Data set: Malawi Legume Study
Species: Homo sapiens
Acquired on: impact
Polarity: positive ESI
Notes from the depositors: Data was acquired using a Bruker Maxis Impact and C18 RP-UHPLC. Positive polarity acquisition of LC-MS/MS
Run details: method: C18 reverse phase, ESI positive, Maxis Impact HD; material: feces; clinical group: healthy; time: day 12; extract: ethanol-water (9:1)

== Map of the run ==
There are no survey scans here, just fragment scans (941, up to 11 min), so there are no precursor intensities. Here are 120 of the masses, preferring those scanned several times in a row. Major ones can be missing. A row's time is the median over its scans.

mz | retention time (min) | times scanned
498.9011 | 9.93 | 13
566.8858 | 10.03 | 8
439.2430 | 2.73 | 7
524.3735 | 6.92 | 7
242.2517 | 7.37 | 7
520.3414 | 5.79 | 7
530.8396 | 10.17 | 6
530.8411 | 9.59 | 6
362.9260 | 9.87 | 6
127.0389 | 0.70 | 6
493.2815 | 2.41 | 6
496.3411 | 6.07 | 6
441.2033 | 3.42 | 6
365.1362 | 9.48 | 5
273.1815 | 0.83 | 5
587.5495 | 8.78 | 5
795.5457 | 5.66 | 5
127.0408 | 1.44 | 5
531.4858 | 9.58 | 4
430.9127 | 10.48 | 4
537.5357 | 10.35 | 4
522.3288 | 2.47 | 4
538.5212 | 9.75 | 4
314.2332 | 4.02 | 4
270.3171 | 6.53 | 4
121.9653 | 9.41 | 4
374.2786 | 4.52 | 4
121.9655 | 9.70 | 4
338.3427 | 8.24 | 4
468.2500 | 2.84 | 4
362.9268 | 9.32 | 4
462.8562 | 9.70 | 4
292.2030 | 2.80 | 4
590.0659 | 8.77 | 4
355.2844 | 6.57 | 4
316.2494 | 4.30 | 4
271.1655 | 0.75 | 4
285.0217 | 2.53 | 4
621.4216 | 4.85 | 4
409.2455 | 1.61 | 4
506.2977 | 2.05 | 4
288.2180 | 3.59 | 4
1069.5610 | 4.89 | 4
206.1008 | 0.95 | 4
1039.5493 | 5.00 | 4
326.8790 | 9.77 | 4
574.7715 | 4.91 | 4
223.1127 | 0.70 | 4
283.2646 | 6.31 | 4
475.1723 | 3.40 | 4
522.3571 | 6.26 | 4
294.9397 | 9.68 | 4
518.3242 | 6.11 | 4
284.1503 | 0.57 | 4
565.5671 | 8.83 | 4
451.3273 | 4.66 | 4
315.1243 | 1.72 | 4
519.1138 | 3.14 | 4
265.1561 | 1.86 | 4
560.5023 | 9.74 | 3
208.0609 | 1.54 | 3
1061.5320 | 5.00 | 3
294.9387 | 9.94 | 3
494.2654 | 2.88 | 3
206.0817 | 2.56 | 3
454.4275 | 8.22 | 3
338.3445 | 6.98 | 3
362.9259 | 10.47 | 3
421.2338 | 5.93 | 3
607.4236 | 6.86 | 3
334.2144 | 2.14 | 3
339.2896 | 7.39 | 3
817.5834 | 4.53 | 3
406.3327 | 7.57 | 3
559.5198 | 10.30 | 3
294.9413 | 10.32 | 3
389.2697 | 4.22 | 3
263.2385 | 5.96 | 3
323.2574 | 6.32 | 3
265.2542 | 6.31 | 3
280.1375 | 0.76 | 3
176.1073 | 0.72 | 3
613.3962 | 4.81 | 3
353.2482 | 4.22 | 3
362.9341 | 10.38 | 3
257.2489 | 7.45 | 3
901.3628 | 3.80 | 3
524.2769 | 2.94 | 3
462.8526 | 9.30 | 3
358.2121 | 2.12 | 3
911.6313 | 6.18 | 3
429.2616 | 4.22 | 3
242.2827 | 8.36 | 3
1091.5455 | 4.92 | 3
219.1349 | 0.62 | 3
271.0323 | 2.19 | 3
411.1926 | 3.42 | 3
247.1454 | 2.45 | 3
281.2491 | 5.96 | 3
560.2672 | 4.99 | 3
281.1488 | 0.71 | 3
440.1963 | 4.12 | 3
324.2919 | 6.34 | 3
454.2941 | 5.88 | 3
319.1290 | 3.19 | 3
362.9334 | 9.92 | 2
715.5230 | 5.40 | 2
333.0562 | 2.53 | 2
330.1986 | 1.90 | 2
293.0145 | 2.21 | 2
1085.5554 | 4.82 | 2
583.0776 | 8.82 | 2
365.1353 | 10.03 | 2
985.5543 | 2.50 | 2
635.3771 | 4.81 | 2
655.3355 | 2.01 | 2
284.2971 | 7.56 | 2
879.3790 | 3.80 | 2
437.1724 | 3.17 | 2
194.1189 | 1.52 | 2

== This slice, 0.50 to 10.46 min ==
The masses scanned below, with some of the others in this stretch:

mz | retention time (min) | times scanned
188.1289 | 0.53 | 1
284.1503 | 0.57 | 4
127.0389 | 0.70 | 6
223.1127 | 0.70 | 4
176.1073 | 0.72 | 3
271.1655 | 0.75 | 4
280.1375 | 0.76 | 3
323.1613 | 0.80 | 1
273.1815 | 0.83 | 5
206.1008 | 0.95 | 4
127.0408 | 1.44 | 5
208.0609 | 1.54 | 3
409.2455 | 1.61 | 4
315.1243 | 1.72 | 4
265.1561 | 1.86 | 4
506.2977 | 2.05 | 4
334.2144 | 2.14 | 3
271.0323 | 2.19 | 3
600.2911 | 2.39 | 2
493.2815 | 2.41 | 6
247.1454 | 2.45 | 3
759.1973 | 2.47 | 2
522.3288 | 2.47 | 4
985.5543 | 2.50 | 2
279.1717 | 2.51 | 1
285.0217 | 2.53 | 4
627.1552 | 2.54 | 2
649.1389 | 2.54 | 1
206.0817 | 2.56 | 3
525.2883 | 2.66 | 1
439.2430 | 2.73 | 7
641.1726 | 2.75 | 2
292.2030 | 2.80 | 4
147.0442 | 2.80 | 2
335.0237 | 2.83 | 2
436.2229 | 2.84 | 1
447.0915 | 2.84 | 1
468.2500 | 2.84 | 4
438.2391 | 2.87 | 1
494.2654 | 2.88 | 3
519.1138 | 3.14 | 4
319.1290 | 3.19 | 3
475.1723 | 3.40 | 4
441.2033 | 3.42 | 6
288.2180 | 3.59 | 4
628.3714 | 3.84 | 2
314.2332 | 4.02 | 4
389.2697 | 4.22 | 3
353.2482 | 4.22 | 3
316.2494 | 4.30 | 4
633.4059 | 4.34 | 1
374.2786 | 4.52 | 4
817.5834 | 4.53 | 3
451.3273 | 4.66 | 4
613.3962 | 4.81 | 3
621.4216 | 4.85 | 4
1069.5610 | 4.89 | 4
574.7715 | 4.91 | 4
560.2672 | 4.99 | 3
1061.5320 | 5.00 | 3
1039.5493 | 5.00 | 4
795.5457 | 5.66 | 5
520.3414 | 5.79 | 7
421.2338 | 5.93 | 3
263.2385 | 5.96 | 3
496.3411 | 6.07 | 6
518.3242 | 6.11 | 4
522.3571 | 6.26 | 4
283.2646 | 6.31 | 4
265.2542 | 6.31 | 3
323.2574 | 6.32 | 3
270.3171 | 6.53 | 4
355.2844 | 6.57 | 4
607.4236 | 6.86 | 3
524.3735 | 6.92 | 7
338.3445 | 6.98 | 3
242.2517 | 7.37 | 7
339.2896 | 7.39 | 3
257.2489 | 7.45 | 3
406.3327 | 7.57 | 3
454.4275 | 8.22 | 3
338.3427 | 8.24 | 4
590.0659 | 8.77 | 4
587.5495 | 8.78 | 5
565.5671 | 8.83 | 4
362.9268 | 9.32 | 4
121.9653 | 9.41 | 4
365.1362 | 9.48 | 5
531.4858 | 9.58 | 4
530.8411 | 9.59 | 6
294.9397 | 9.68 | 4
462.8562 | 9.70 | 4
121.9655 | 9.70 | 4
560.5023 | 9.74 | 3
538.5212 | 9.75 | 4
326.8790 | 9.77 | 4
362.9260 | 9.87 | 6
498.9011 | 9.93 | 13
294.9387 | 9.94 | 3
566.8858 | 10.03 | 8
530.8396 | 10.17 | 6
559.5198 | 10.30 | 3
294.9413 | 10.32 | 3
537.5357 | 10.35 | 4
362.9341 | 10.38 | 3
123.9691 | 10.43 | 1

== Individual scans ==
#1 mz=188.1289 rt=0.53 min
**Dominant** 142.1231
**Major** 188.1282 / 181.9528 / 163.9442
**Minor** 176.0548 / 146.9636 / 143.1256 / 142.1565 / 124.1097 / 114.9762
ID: C9H18NO3+; most likely C9H17NO3 as [M+H]+. No structure assigned. Confidence 0.97.
Peak formulas, by exact mass:
  m/z 142.1231 C8H16NO+ (CH2O2 lost)
  m/z 188.1282 precursor
Chance of each structure for C9H17NO3 [M+H]+:
  1-butyl-4-hydroxypyrrolidine-2-carboxylic acid, CCCCN1CC(O)CC1C(=O)O, p=0.13
  none of these, p=0.87

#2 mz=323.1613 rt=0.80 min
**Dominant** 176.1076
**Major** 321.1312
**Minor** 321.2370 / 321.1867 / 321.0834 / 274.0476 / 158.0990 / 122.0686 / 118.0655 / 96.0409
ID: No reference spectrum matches. No confident formula. Fragments with one fitting formula: 118.0655 C8H8N+.

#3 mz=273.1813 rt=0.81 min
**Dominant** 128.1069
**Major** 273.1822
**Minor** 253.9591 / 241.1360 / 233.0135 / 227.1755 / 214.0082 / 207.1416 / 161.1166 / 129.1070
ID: C13H25N2O4+; most likely C13H24N2O4 as [M+H]+. No structure assigned. Confidence 0.93. Likely class: Carboxylic acids and derivatives.
Peak formulas, by exact mass:
  m/z 128.1069 C7H14NO+ (C6H11NO3 lost)
  m/z 161.1166 C8H17O3+ (C5H8N2O lost)
  m/z 227.1755 C12H23N2O2+ (CH2O2 lost)
  m/z 273.1822 precursor

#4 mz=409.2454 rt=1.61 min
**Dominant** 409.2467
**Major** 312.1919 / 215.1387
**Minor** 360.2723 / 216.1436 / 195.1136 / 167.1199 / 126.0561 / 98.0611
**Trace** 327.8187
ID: C20H33N4O5+; most likely C20H32N4O5 as [M+H]+. No structure assigned. Confidence 0.94. Likely class: Polypeptides.
Peak formulas, by exact mass:
  m/z 98.0611 C5H8NO+
  m/z 126.0561 C6H8NO2+
  m/z 195.1136 C10H15N2O2+
  m/z 215.1387 C10H19N2O3+ (C10H14N2O2 lost)
  m/z 312.1919 C15H26N3O4+ (C5H7NO lost)
  m/z 409.2467 precursor
Chance of each structure for C20H32N4O5 [M+H]+:
  CC(C)C(NC(=O)C1CCCN1C(=O)C1CCCN1C(=O)C1CCCN1)C(=O)O (in silico), p=0.23
  none of these, p=0.77

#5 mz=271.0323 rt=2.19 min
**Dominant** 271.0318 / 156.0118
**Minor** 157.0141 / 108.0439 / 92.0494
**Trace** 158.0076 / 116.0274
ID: [M+H]+ of sulfamethizole (C9H10N4O2S2); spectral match. Cc1nnc(NS(=O)(=O)c2ccc(N)cc2)s1 A positional isomer or stereoisomer could give the same spectrum. Belongs to Benzene and substituted derivatives.
Peak formulas, by exact mass:
  m/z 92.0494 C6H6N+ (*c1ccc(N)cc1)
  m/z 108.0439 C6H6NO+ (C3H5N3OS2 lost)
  m/z 116.0274 C3H6N3S+ (C6H5NO2S lost)
  m/z 156.0118 C6H6NO2S+ (*S(=O)(=O)c1ccc(N)cc1)
  m/z 271.0318 precursor

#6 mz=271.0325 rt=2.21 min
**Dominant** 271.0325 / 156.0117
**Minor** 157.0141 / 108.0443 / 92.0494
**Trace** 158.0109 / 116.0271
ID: [M+H]+, C9H10N4O2S2, N(c1nnc(C)s1)S(=O)(=O)c1ccc(N)cc1, sulfamethizole [level 2]. (Benzenoids / Benzene and substituted derivatives).
Peak formulas, by exact mass:
  m/z 92.0494 C6H6N+ (*c1ccc(N)cc1)
  m/z 108.0443 C6H6NO+ (C3H5N3OS2 lost)
  m/z 116.0271 C3H6N3S+ (C6H5NO2S lost)
  m/z 156.0117 C6H6NO2S+ (*S(=O)(=O)c1ccc(N)cc1)
  m/z 271.0325 precursor

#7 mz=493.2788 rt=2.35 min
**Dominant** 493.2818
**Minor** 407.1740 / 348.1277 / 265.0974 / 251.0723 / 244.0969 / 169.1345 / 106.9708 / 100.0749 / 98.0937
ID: Tentative composition C28H37N4O4+. This scan alone may not settle the call.

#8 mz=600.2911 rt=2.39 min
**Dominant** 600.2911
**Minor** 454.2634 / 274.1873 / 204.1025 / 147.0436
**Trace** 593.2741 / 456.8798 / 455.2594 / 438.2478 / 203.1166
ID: Tentative composition C31H42N3O9+. This scan alone may not settle the call. Confidence 0.83.
Peak formulas, by exact mass:
  m/z 147.0436 C9H7O2+
  m/z 203.1166 C12H15N2O+
  m/z 204.1025 C12H14NO2+
  m/z 600.2911 precursor

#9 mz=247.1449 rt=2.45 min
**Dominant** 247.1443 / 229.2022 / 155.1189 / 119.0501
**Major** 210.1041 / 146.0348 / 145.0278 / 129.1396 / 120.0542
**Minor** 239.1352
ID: Tentative composition C14H19N2O2+. This scan alone may not settle the call.

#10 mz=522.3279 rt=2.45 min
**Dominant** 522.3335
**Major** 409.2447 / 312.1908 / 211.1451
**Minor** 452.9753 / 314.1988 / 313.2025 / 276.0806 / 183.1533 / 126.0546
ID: Ion formula C26H44N5O6+; adduct and structure open. This scan alone may not settle the call.

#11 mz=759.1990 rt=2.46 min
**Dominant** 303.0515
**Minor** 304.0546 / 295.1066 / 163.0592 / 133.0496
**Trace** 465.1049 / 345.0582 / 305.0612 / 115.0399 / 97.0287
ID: C32H39O21+; most likely C32H38O21 as [M+H]+. No structure assigned. Confidence 0.99.
Peak formulas, by exact mass:
  m/z 115.0399 C5H7O3+
  m/z 133.0496 C5H9O4+
  m/z 163.0592 C6H11O5+
  m/z 303.0515 C15H11O7+
  m/z 465.1049 C21H21O12+
Chance of each structure for C32H38O21 [M+H]+:
  O=c1c(OC2OC(COC3OC(CO)C(O)C(O)C3O)C(O)C(O)C2OC2OCC(O)(CO)C2O)c(-c2ccc(O)c(O)c2)oc2cc(O)cc(O)c12 (in silico), p=0.06
  O=c1c(OC2OC(CO)C(O)C(OC3OC(CO)C(O)C(O)C3OC3OCC(O)C(O)C3O)C2O)c(-c2ccc(O)c(O)c2)oc2cc(O)cc(O)c12, p=0.05
  O=c1c(OC2OC(CO)C(O)C(O)C2OC2OC(CO)C(O)C(O)C2OC2OCC(O)C(O)C2O)c(-c2ccc(O)c(O)c2)oc2cc(O)cc(O)c12 (in silico), p=0.03
  none of these, p=0.86

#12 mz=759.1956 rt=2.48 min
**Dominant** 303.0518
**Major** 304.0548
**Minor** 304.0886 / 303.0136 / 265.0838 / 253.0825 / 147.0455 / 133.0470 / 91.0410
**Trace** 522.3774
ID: C32H39O21+; most likely C32H38O21 as [M+H]+. No structure assigned. Confidence 0.90. Likely class: Flavonoids.
Peak formulas, by exact mass:
  m/z 303.0518 C15H11O7+

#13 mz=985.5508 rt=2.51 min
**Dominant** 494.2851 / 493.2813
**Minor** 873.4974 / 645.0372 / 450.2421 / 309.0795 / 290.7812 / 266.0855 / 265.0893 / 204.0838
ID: C56H73N8O8+; most likely C28H36N4O4 as [2M+H]+. No structure assigned. Another ion of the same compound would help confirm this. Confidence 0.76.
Peak formulas, by exact mass:
  m/z 265.0893 C6H13N6O6+

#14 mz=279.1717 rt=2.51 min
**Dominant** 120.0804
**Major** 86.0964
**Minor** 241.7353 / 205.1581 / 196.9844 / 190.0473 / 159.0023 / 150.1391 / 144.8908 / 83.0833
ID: [M+H]+ of C15H22N2O3; a weak lead is Phenylalanylisoleucine, CCC(C)C(NC(=O)C(N)Cc1ccccc1)C(=O)O or something close to it. Confidence 0.58. Likely class: Carboxylic acids and derivatives.
Peak formulas, by exact mass:
  m/z 86.0964 C5H12N+ (C10H11NO3 lost)
  m/z 120.0804 C8H10N+ (C7H13NO3 lost)
  m/z 205.1581 C14H21O+ (CH2N2O2 lost)

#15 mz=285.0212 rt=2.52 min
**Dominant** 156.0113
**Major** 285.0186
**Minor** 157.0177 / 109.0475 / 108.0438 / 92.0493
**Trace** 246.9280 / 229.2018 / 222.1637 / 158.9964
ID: Likely Sulfachloropyridazine, Nc1ccc(S(=O)(=O)Nc2ccc(Cl)nn2)cc1 (C10H9ClN4O2S, [M+H]+). Confidence 0.86. Likely class: Benzene and substituted derivatives.
Peak formulas, by exact mass:
  m/z 92.0493 C6H6N+ (*c1ccc(N)cc1)
  m/z 108.0438 C6H6NO+ (C4H4ClN3OS lost)
  m/z 156.0113 C6H6NO2S+ (*S(=O)(=O)c1ccc(N)cc1)
  m/z 157.0177 C4H5N4OS+ (C6H5ClO lost)
  m/z 285.0186 precursor
Chance of each structure for C10H9ClN4O2S [M+H]+:
  Sulfachloropyridazine, Nc1ccc(S(=O)(=O)Nc2ccc(Cl)nn2)cc1, p=0.86
  Sulfaclozine, Nc1ccc(S(=O)(=O)Nc2cncc(Cl)n2)cc1, p=0.04
  none of these, p=0.10

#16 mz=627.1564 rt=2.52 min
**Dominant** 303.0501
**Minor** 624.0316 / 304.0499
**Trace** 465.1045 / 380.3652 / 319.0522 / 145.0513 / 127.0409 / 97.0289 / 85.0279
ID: Ion formula C27H31O17+; adduct and structure open. Confidence 0.99. Likely class: Flavonoids.
Peak formulas, by exact mass:
  m/z 303.0501 C15H11O7+
  m/z 465.1045 C21H21O12+ (C6H10O5 lost)
Chance of each structure:
  Delphinidin 3,5-diglucoside, OCC1OC(Oc2cc3c(OC4OC(CO)C(O)C(O)C4O)cc(O)cc3[o+]c2-c2cc(O)c(O)c(O)c2)C(O)C(O)C1O as [M]+, p=0.17
  q-Gal-glu, O=c1c(OC2OC(CO)C(O)C(O)C2O)c(-c2ccc(O)c(O)c2)oc2cc(OC3OC(CO)C(O)C(O)C3O)cc(O)c12 as [M+H]+, p=0.08
  none of these, p=0.75

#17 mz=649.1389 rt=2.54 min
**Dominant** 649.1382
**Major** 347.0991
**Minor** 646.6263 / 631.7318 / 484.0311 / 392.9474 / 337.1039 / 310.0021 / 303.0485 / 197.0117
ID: Ion formula C27H30NaO17+; adduct and structure open.

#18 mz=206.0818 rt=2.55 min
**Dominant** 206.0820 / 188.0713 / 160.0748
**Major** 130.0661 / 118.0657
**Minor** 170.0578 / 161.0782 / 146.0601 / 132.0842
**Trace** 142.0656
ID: [M+H]+ of Indolelactic acid (C11H11NO3); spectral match. O=C(O)C(O)Cc1c[nH]c2ccccc12. Belongs to Organoheterocyclic compounds / Indoles and derivatives.
Peak formulas, by exact mass:
  m/z 118.0657 C8H8N+ (*c1c[nH]c2ccccc12)
  m/z 130.0661 C9H8N+ indolylmethyl (quinolinium)
  m/z 142.0656 C10H8N+ (CH2O2 + H2O lost)
  m/z 146.0601 C9H8NO+ (C2H4O2 lost)
  m/z 160.0748 C10H10NO+ (CH2O2 lost)
  m/z 188.0713 C11H10NO2+ (H2O lost)
  m/z 206.0820 precursor

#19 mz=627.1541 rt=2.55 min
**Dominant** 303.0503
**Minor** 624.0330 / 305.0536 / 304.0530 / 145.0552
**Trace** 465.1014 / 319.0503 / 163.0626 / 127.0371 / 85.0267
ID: Ion formula C27H31O17+; adduct and structure open. Confidence 0.99. Likely class: Flavonoids.
Peak formulas, by exact mass:
  m/z 303.0503 C15H11O7+
  m/z 465.1014 C21H21O12+ (C6H10O5 lost)
Chance of each structure:
  Delphinidin 3,5-diglucoside, OCC1OC(Oc2cc3c(OC4OC(CO)C(O)C(O)C4O)cc(O)cc3[o+]c2-c2cc(O)c(O)c(O)c2)C(O)C(O)C1O as [M]+, p=0.17
  q-Gal-glu, O=c1c(OC2OC(CO)C(O)C(O)C2O)c(-c2ccc(O)c(O)c2)oc2cc(OC3OC(CO)C(O)C(O)C3O)cc(O)c12 as [M+H]+, p=0.08
  none of these, p=0.75

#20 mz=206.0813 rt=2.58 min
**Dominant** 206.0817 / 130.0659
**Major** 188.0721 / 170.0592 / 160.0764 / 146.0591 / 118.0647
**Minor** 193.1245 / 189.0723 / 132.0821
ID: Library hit: Indolelactic acid; C11H11NO3; [M+H]+; O=C(O)C(O)Cc1c[nH]c2ccccc12. Stereochemistry is not determined. Class: Organoheterocyclic compounds / Indoles and derivatives.
Peak formulas, by exact mass:
  m/z 118.0647 C8H8N+ (*c1c[nH]c2ccccc12)
  m/z 130.0659 C9H8N+ indolylmethyl (quinolinium)
  m/z 132.0821 C9H10N+ (*Cc1c[nH]c2ccccc12)
  m/z 146.0591 C9H8NO+ (C2H4O2 lost)
  m/z 160.0764 C10H10NO+ (CH2O2 lost)
  m/z 170.0592 C11H8NO+ (2 H2O lost)
  m/z 188.0721 C11H10NO2+ (H2O lost)
  m/z 206.0817 precursor

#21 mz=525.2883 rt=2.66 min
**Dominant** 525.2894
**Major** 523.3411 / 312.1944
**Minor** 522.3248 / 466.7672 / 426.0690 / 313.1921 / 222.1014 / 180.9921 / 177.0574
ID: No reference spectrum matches. No confident formula.

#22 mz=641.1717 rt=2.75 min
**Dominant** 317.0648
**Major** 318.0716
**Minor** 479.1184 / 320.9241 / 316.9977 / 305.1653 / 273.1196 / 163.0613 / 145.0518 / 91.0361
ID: Likely Isorhamnetin-3,7-di-O-glucoside, COc1cc(-c2oc3cc(OC4OC(CO)C(O)C(O)C4O)cc(O)c3c(=O)c2OC2OC(CO)C(O)C(O)C2O)ccc1O or a close isomer (C28H32O17, [M+H]+). Confidence 0.74. Likely class: Flavonoids.
Peak formulas, by exact mass:
  m/z 163.0613 C6H11O5+
  m/z 273.1196 C9H21O9+
  m/z 317.0648 C16H13O7+
  m/z 479.1184 C22H23O12+ (C6H10O5 lost)

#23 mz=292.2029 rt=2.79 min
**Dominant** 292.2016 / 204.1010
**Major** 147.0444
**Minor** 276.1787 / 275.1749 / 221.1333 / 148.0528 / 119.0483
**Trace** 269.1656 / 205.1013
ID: Ion formula C16H26N3O2+; adduct and structure open. Possibly formed in the source. Confidence 1.00.
Peak formulas, by exact mass:
  m/z 119.0483 C8H7O+ (C8H19N3O lost)
  m/z 147.0444 C9H7O2+ (C7H19N3 lost)
  m/z 204.1010 C12H14NO2+ (C4H12N2 lost)
  m/z 275.1749 C16H23N2O2+ (NH3 lost)
  m/z 292.2016 precursor

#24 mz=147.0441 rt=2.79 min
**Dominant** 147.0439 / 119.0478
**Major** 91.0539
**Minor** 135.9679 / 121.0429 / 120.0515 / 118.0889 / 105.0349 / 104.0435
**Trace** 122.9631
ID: Tentative composition C9H7O2+. This scan alone may not settle the call.

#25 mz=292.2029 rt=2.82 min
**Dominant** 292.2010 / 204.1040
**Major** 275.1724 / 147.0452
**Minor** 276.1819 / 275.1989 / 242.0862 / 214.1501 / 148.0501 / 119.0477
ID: Tentative composition C16H26N3O2+. Possibly formed in the source.

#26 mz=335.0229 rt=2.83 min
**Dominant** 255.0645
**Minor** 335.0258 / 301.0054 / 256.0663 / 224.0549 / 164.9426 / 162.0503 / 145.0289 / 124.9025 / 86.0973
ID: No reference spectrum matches. No confident formula. Neutral losses: SO3 to 255.0645. Fragments with one fitting formula: 86.0973 C5H12N+.

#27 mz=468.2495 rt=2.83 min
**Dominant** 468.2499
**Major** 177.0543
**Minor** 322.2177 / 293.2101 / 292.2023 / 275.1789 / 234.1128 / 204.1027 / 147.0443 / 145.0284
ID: [M+H]+ of C26H33N3O5; a weak lead is COc1cc(C=CC(=O)NCCCCN(CCCN)C(=O)C=Cc2ccc(O)cc2)ccc1O or something close to it. Confidence 0.53. Likely class: Cinnamic acids and derivatives.
Peak formulas, by exact mass:
  m/z 145.0284 C9H5O2+
  m/z 147.0443 C9H7O2+
  m/z 177.0543 C10H9O3+
  m/z 204.1027 C12H14NO2+
  m/z 234.1128 C13H16NO3+
  m/z 275.1789 C21H23+ (C5H11N3O5 lost)
  m/z 292.2023 C16H26N3O2+ (C10H8O3 lost)
  m/z 293.2101 C18H29O3+ (C8H5N3O2 lost)
  m/z 322.2177 C22H28NO+ (C4H6N2O4 lost)
  m/z 468.2499 precursor
Chance of each structure for C26H33N3O5 [M+H]+:
  COc1cc(C=CC(=O)NCCCCN(CCCN)C(=O)C=Cc2ccc(O)cc2)ccc1O, p=0.12
  COc1cc(C=CC(=O)NCCCCNCCCNC(=O)C=Cc2ccc(O)cc2)ccc1O, p=0.11
  COc1cc(C=CC(=O)N(CCCCN)CCCNC(=O)C=Cc2ccc(O)cc2)ccc1O, p=0.10
  COc1cc(C=CC(=O)NCCCNCCCCNC(=O)C=Cc2ccc(O)cc2)ccc1O, p=0.05
  none of these, p=0.62

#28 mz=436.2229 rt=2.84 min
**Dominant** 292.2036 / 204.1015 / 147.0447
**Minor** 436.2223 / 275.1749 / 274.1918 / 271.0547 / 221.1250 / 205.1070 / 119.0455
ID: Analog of Dicoumaroyl Spermidine (O=C(C=Cc1ccc(O)cc1)NCCCCNCCCNC(=O)C=Cc1ccc(O)cc1); mass difference -2.0157, -H2. Formula C25H29N3O4, [M+H]+. The link is tentative.
Peak formulas, by exact mass:
  m/z 119.0455 C3H7N2O3+
  m/z 147.0447 C9H7O2+
  m/z 204.1015 C12H14NO2+
  m/z 274.1918 C16H24N3O+ (C9H6O3 lost)
  m/z 275.1749 C16H23N2O2+ (C9H7NO2 lost)
  m/z 436.2223 precursor

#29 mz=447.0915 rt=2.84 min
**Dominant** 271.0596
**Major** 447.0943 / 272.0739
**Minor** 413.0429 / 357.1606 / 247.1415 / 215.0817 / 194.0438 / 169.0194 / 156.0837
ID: C21H19O11+; most likely C21H18O11 as [M+H]+. No structure assigned. This scan alone may not settle the call. Confidence 0.84.
Peak formulas, by exact mass:
  m/z 271.0596 C15H11O5+ (C6H8O6 lost)
  m/z 447.0943 precursor
Chance of each structure for C21H18O11 [M+H]+:
  O=C(O)C1OC(Oc2cc(O)c3c(=O)c(-c4ccc(O)cc4)coc3c2)C(O)C(O)C1O, p=0.13
  none of these, p=0.87

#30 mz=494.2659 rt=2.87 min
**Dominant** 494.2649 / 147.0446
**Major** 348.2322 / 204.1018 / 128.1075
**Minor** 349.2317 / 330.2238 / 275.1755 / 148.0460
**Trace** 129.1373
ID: C28H36N3O5+; most likely C28H35N3O5 as [M+H]+. No structure assigned. Confidence 0.95.
Peak formulas, by exact mass:
  m/z 128.1075 C7H14NO+
  m/z 147.0446 C9H7O2+
  m/z 204.1018 C12H14NO2+
  m/z 275.1755 C16H23N2O2+
  m/z 330.2238 C24H28N+ (C4H8N2O5 lost)
  m/z 348.2322 C24H30NO+ (C4H6N2O4 lost)
  m/z 494.2649 precursor

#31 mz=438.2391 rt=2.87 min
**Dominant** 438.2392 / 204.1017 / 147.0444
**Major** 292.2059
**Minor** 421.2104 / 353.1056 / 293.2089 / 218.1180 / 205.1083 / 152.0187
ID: Likely Dicoumaroyl Spermidine, O=C(C=Cc1ccc(O)cc1)NCCCCNCCCNC(=O)C=Cc1ccc(O)cc1 (C25H31N3O4, [M+H]+). Confidence 0.72.
Peak formulas, by exact mass:
  m/z 147.0444 C9H7O2+ coumaroyl acylium
  m/z 204.1017 C12H14NO2+ (*CCCNC(=O)C=Cc1ccc(O)cc1)
  m/z 218.1180 C13H16NO2+ (*CCCCNC(=O)C=Cc1ccc(O)cc1)
  m/z 292.2059 C21H26N+ (C4H6N2O4 lost)
  m/z 421.2104 C25H29N2O4+ (NH3 lost)
  m/z 438.2392 precursor
Chance of each structure for C25H31N3O4 [M+H]+:
  Dicoumaroyl Spermidine, O=C(C=Cc1ccc(O)cc1)NCCCCNCCCNC(=O)C=Cc1ccc(O)cc1, p=0.72
  O=C1CC(c2ccc(O)cc2)NCCCN(C(=O)C=Cc2ccc(O)cc2)CCCCN1, p=0.07
  none of these, p=0.21

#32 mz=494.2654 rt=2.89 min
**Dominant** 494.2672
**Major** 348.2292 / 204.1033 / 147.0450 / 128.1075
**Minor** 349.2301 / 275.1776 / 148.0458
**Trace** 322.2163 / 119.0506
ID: C28H36N3O5+; most likely C28H35N3O5 as [M+H]+. No structure assigned. Confidence 0.96.
Peak formulas, by exact mass:
  m/z 128.1075 C7H14NO+
  m/z 147.0450 C9H7O2+
  m/z 204.1033 C12H14NO2+
  m/z 322.2163 C22H28NO+ (C6H8N2O4 lost)
  m/z 348.2292 C19H30N3O3+ (C9H6O2 lost)
  m/z 494.2672 precursor

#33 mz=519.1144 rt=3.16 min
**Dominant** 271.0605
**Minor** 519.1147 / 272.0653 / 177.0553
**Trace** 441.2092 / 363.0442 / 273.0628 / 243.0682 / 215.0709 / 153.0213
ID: C24H23O13+; most likely C24H22O13 as [M+H]+. No structure assigned. Confidence 0.87. Likely class: Isoflavonoids.
Peak formulas, by exact mass:
  m/z 177.0553 C10H9O3+
  m/z 271.0605 C15H11O5+
  m/z 519.1147 precursor
Chance of each structure for C24H22O13 [M+H]+:
  Malonylgenistin, O=C(O)CC(=O)OCC1OC(Oc2cc(O)c3c(=O)c(-c4ccc(O)cc4)coc3c2)C(O)C(O)C1O, p=0.10
  none of these, p=0.90

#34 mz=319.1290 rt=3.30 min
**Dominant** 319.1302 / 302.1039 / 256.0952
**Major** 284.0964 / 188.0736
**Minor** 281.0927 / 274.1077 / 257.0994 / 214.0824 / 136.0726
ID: Ion formula C16H19N2O5+; adduct and structure open. Confidence 0.98.
Peak formulas, by exact mass:
  m/z 256.0952 C15H14NO3+ (CH5NO2 lost)
  m/z 274.1077 C15H16NO4+ (CH3NO lost)
  m/z 302.1039 C16H16NO5+ (NH3 lost)
  m/z 319.1302 precursor

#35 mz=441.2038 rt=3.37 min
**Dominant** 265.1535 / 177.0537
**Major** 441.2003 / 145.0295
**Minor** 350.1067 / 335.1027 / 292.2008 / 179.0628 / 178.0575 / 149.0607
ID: Level 3: C24H28N2O6 | [M+H]+ | Diferuloyl putrescine or isomer | COc1cc(C=CC(=O)NCCCCNC(=O)C=Cc2ccc(O)c(OC)c2)ccc1O. Class: Phenols.
Peak formulas, by exact mass:
  m/z 145.0295 C9H5O2+
  m/z 149.0607 C9H9O2+
  m/z 177.0537 C10H9O3+
  m/z 265.1535 C14H21N2O3+ (C10H8O3 lost)
  m/z 441.2003 precursor

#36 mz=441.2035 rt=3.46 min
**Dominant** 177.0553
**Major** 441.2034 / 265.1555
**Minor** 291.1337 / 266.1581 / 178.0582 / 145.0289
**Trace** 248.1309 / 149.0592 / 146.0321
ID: [M+H]+ of Diferuloyl putrescine (C24H28N2O6); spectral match. COc1cc(C=CC(=O)NCCCCNC(=O)C=Cc2ccc(O)c(OC)c2)ccc1O No standard was run, so an isomer is possible. (Benzenoids > Phenols).
Peak formulas, by exact mass:
  m/z 145.0289 C9H5O2+
  m/z 149.0592 C9H9O2+ (*C=Cc1ccc(O)c(OC)c1)
  m/z 177.0553 C10H9O3+ feruloyl acylium
  m/z 265.1555 C14H21N2O3+ (*NCCCCNC(=O)C=Cc1ccc(O)c(OC)c1)
  m/z 291.1337 C15H19N2O4+ (*C(=O)NCCCCNC(=O)C=Cc1ccc(O)c(OC)c1)
  m/z 441.2034 precursor

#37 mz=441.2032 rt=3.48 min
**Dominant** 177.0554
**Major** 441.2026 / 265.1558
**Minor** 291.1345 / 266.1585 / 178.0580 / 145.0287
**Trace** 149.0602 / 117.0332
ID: Neutral formula C24H28N2O6 ([M+H]+); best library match Diferuloyl putrescine, SMILES COc1cc(C=CC(=O)NCCCCNC(=O)C=Cc2ccc(O)c(OC)c2)ccc1O. Stereochemistry is not determined. Compound class: Benzenoids / Phenols.
Peak formulas, by exact mass:
  m/z 117.0332 C8H5O+
  m/z 145.0287 C9H5O2+
  m/z 149.0602 C9H9O2+ (*C=Cc1ccc(O)c(OC)c1)
  m/z 177.0554 C10H9O3+ feruloyl acylium
  m/z 265.1558 C14H21N2O3+ (*NCCCCNC(=O)C=Cc1ccc(O)c(OC)c1)
  m/z 291.1345 C15H19N2O4+ (*C(=O)NCCCCNC(=O)C=Cc1ccc(O)c(OC)c1)
  m/z 441.2026 precursor

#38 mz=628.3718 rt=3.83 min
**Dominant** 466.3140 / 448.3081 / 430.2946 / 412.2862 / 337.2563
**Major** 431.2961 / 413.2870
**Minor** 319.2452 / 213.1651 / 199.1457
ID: C32H54NO11+; most likely C32H53NO11 as [M+H]+. No structure assigned. Confidence 0.95. Likely class: Steroids and steroid derivatives.
Peak formulas, by exact mass:
  m/z 213.1651 C16H21+
  m/z 337.2563 C17H37O6+
  m/z 430.2946 C26H40NO4+ (C6H14O7 lost)
  m/z 448.3081 C26H42NO5+ (C6H12O6 lost)
Chance of each structure for C32H53NO11 [M+H]+:
  CC(CCC(=O)NCC(=O)O)C1CCC2C3C(O)CC4CC(OC5OC(CO)C(O)C(O)C5O)CCC4(C)C3CC(O)C12C (in silico), p=0.08
  CC(CCC(=O)NCC(=O)O)C1CCC2C3C(O)CC4CC(O)CCC4(C)C3CC(OC3OC(CO)C(O)C(O)C3O)C12C (in silico), p=0.05
  CC(CCC(=O)NCC(=O)O)C1CCC2C3C(OC4OC(CO)C(O)C(O)C4O)CC4CC(O)CCC4(C)C3CC(O)C12C (in silico), p=0.03
  none of these, p=0.84

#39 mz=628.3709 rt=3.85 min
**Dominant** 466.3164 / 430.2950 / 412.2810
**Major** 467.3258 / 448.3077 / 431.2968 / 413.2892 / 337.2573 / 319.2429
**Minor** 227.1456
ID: C32H54NO11+; most likely C32H53NO11 as [M+H]+. No structure assigned. Confidence 0.95. Likely class: Steroids and steroid derivatives.
Peak formulas, by exact mass:
  m/z 319.2429 C24H31+
  m/z 337.2573 C17H37O6+
  m/z 413.2892 C23H41O6+
  m/z 430.2950 C26H40NO4+ (C6H14O7 lost)
  m/z 448.3077 C26H42NO5+ (C6H12O6 lost)
  m/z 466.3164 C26H44NO6+ (C6H10O5 lost)
Chance of each structure for C32H53NO11 [M+H]+:
  CC(CCC(=O)NCC(=O)O)C1CCC2C3C(O)CC4CC(OC5OC(CO)C(O)C(O)C5O)CCC4(C)C3CC(O)C12C (in silico), p=0.08
  CC(CCC(=O)NCC(=O)O)C1CCC2C3C(O)CC4CC(O)CCC4(C)C3CC(OC3OC(CO)C(O)C(O)C3O)C12C (in silico), p=0.05
  CC(CCC(=O)NCC(=O)O)C1CCC2C3C(OC4OC(CO)C(O)C(O)C4O)CC4CC(O)CCC4(C)C3CC(O)C12C (in silico), p=0.03
  none of these, p=0.84

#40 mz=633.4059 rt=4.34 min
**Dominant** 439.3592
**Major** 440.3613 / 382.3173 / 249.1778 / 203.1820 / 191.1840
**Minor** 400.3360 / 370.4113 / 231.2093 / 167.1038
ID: Tentative composition C36H57O9+. This scan alone may not settle the call. Some main peaks are unassigned, so the spectrum may be mixed.

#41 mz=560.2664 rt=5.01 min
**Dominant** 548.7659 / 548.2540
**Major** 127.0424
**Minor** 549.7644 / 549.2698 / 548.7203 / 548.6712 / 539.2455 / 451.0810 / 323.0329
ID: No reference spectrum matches. No confident formula.

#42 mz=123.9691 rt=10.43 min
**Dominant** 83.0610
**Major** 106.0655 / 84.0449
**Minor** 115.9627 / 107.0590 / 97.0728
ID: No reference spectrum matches. No confident formula.

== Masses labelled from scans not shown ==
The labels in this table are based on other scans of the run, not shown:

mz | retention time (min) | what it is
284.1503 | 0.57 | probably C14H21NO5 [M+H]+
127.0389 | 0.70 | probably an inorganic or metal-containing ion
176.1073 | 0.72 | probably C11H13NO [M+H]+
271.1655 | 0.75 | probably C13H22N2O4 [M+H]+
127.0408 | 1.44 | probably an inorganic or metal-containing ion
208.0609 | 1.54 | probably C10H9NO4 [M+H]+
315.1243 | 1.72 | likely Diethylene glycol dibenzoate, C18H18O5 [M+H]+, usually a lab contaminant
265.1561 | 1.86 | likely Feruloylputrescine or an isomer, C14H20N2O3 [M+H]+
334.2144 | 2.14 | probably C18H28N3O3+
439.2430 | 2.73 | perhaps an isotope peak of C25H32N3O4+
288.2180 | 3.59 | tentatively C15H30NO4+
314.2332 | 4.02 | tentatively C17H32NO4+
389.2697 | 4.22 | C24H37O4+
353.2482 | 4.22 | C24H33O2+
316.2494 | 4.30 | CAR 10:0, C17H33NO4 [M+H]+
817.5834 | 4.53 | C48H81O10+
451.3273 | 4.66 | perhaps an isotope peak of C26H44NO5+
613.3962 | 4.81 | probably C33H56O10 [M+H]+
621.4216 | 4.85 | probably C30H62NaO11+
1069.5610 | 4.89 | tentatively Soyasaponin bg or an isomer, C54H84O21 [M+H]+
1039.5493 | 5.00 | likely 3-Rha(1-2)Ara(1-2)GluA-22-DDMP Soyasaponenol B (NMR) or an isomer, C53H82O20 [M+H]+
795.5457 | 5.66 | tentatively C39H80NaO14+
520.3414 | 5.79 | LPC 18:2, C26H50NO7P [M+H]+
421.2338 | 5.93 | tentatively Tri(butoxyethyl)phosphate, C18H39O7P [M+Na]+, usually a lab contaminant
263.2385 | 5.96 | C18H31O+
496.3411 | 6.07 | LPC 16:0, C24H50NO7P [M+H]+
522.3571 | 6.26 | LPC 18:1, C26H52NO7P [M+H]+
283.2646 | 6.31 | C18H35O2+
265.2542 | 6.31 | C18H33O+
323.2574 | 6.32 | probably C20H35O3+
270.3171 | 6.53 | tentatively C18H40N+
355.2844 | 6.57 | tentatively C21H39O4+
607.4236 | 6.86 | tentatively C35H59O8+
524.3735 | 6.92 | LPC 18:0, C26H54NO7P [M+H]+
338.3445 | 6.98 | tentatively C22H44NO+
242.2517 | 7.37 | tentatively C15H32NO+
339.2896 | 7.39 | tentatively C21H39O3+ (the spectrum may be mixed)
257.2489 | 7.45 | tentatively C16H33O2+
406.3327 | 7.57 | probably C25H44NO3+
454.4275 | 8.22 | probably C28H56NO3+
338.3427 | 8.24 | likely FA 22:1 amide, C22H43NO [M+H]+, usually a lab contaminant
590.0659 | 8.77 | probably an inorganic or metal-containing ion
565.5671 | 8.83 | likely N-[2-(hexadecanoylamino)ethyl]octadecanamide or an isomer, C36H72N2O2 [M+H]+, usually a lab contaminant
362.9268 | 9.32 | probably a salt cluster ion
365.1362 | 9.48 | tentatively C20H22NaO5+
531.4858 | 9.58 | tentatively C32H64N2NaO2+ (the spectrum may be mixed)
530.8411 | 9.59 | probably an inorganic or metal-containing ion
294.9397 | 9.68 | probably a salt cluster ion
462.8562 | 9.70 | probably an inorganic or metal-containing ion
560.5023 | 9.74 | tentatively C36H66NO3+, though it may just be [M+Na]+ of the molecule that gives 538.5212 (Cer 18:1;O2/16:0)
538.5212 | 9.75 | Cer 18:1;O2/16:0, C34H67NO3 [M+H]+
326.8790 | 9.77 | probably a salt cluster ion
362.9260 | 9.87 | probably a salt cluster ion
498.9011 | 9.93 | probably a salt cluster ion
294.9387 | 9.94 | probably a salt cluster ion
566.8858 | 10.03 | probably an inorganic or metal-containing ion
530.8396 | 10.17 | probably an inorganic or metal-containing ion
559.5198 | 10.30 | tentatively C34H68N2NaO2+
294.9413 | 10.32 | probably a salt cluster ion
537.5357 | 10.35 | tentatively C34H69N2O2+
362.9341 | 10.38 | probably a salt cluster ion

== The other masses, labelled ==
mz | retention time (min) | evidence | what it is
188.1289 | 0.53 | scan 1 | probably C9H17NO3 [M+H]+
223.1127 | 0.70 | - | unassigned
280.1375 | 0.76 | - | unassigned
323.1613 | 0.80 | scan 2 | unassigned
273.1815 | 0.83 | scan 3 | probably C13H24N2O4 [M+H]+
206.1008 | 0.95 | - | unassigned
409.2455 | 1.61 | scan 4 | probably C20H32N4O5 [M+H]+
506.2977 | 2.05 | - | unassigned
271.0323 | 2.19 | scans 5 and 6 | putatively sulfamethizole, C9H10N4O2S2 [M+H]+, often an added standard
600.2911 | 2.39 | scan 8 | tentatively C31H42N3O9+
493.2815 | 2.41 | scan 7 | tentatively C28H37N4O4+
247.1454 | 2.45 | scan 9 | tentatively C14H19N2O2+
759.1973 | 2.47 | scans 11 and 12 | probably C32H38O21 [M+H]+
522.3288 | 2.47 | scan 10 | probably C26H44N5O6+
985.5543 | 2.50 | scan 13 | probably C28H36N4O4 [2M+H]+
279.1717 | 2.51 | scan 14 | tentatively Phenylalanylisoleucine or an isomer, C15H22N2O3 [M+H]+
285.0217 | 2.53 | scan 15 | likely Sulfachloropyridazine, C10H9ClN4O2S [M+H]+, often an added standard
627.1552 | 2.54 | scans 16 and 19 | C27H31O17+
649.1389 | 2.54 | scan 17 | probably C27H30NaO17+
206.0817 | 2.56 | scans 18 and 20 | putatively Indolelactic acid, C11H11NO3 [M+H]+
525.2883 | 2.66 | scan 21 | unassigned
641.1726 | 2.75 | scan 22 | likely Isorhamnetin-3,7-di-O-glucoside or an isomer, C28H32O17 [M+H]+
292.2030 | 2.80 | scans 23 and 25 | C16H26N3O2+
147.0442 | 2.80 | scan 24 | tentatively C9H7O2+
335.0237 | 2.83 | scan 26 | unassigned
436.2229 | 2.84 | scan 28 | probably C25H29N3O4 [M+H]+
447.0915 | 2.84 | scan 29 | probably C21H18O11 [M+H]+
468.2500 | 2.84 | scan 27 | tentatively COc1cc(C=CC(=O)NCCCCN(CCCN)C(=O)C=Cc2ccc(O)cc2)ccc1O or an isomer, C26H33N3O5 [M+H]+
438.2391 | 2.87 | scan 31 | likely Dicoumaroyl Spermidine, C25H31N3O4 [M+H]+
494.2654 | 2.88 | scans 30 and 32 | probably C28H35N3O5 [M+H]+
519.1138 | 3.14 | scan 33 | probably C24H22O13 [M+H]+
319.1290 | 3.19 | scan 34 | C16H19N2O5+
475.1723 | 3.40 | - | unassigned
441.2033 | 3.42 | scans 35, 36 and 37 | putatively Diferuloyl putrescine, C24H28N2O6 [M+H]+
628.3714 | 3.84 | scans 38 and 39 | probably C32H53NO11 [M+H]+
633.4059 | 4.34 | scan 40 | tentatively C36H57O9+ (the spectrum may be mixed)
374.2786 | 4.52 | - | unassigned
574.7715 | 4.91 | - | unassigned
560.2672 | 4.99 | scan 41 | unassigned
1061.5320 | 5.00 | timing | probably [M+Na]+ of the molecule that gives 1039.5493 (C53H82O20)
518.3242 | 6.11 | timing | probably [M+Na]+ of the molecule that gives 496.3411 (LPC 16:0)
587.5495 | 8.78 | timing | probably [M+Na]+ of the molecule that gives 565.5671 (likely N-[2-(hexadecanoylamino)ethyl]octadecanamide or an isomer), usually a lab contaminant
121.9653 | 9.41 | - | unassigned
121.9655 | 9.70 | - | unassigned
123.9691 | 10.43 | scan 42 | unassigned

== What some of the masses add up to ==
- At 5.00 min, 2 masses probably come from one molecule, likely 3-Rha(1-2)Ara(1-2)GluA-22-DDMP Soyasaponenol B (NMR) or an isomer (C53H82O20): 1039.5493 [M+H]+ and 1061.5320 [M+Na]+.
- At 6.07 min, 2 masses probably come from one molecule, LPC 16:0 (C24H50NO7P): 496.3411 [M+H]+ and 518.3242 [M+Na]+.
- At 8.83 min, 2 masses probably come from one molecule, likely N-[2-(hexadecanoylamino)ethyl]octadecanamide or an isomer (C36H72N2O2), usually a lab contaminant: 565.5671 [M+H]+ and 587.5495 [M+Na]+.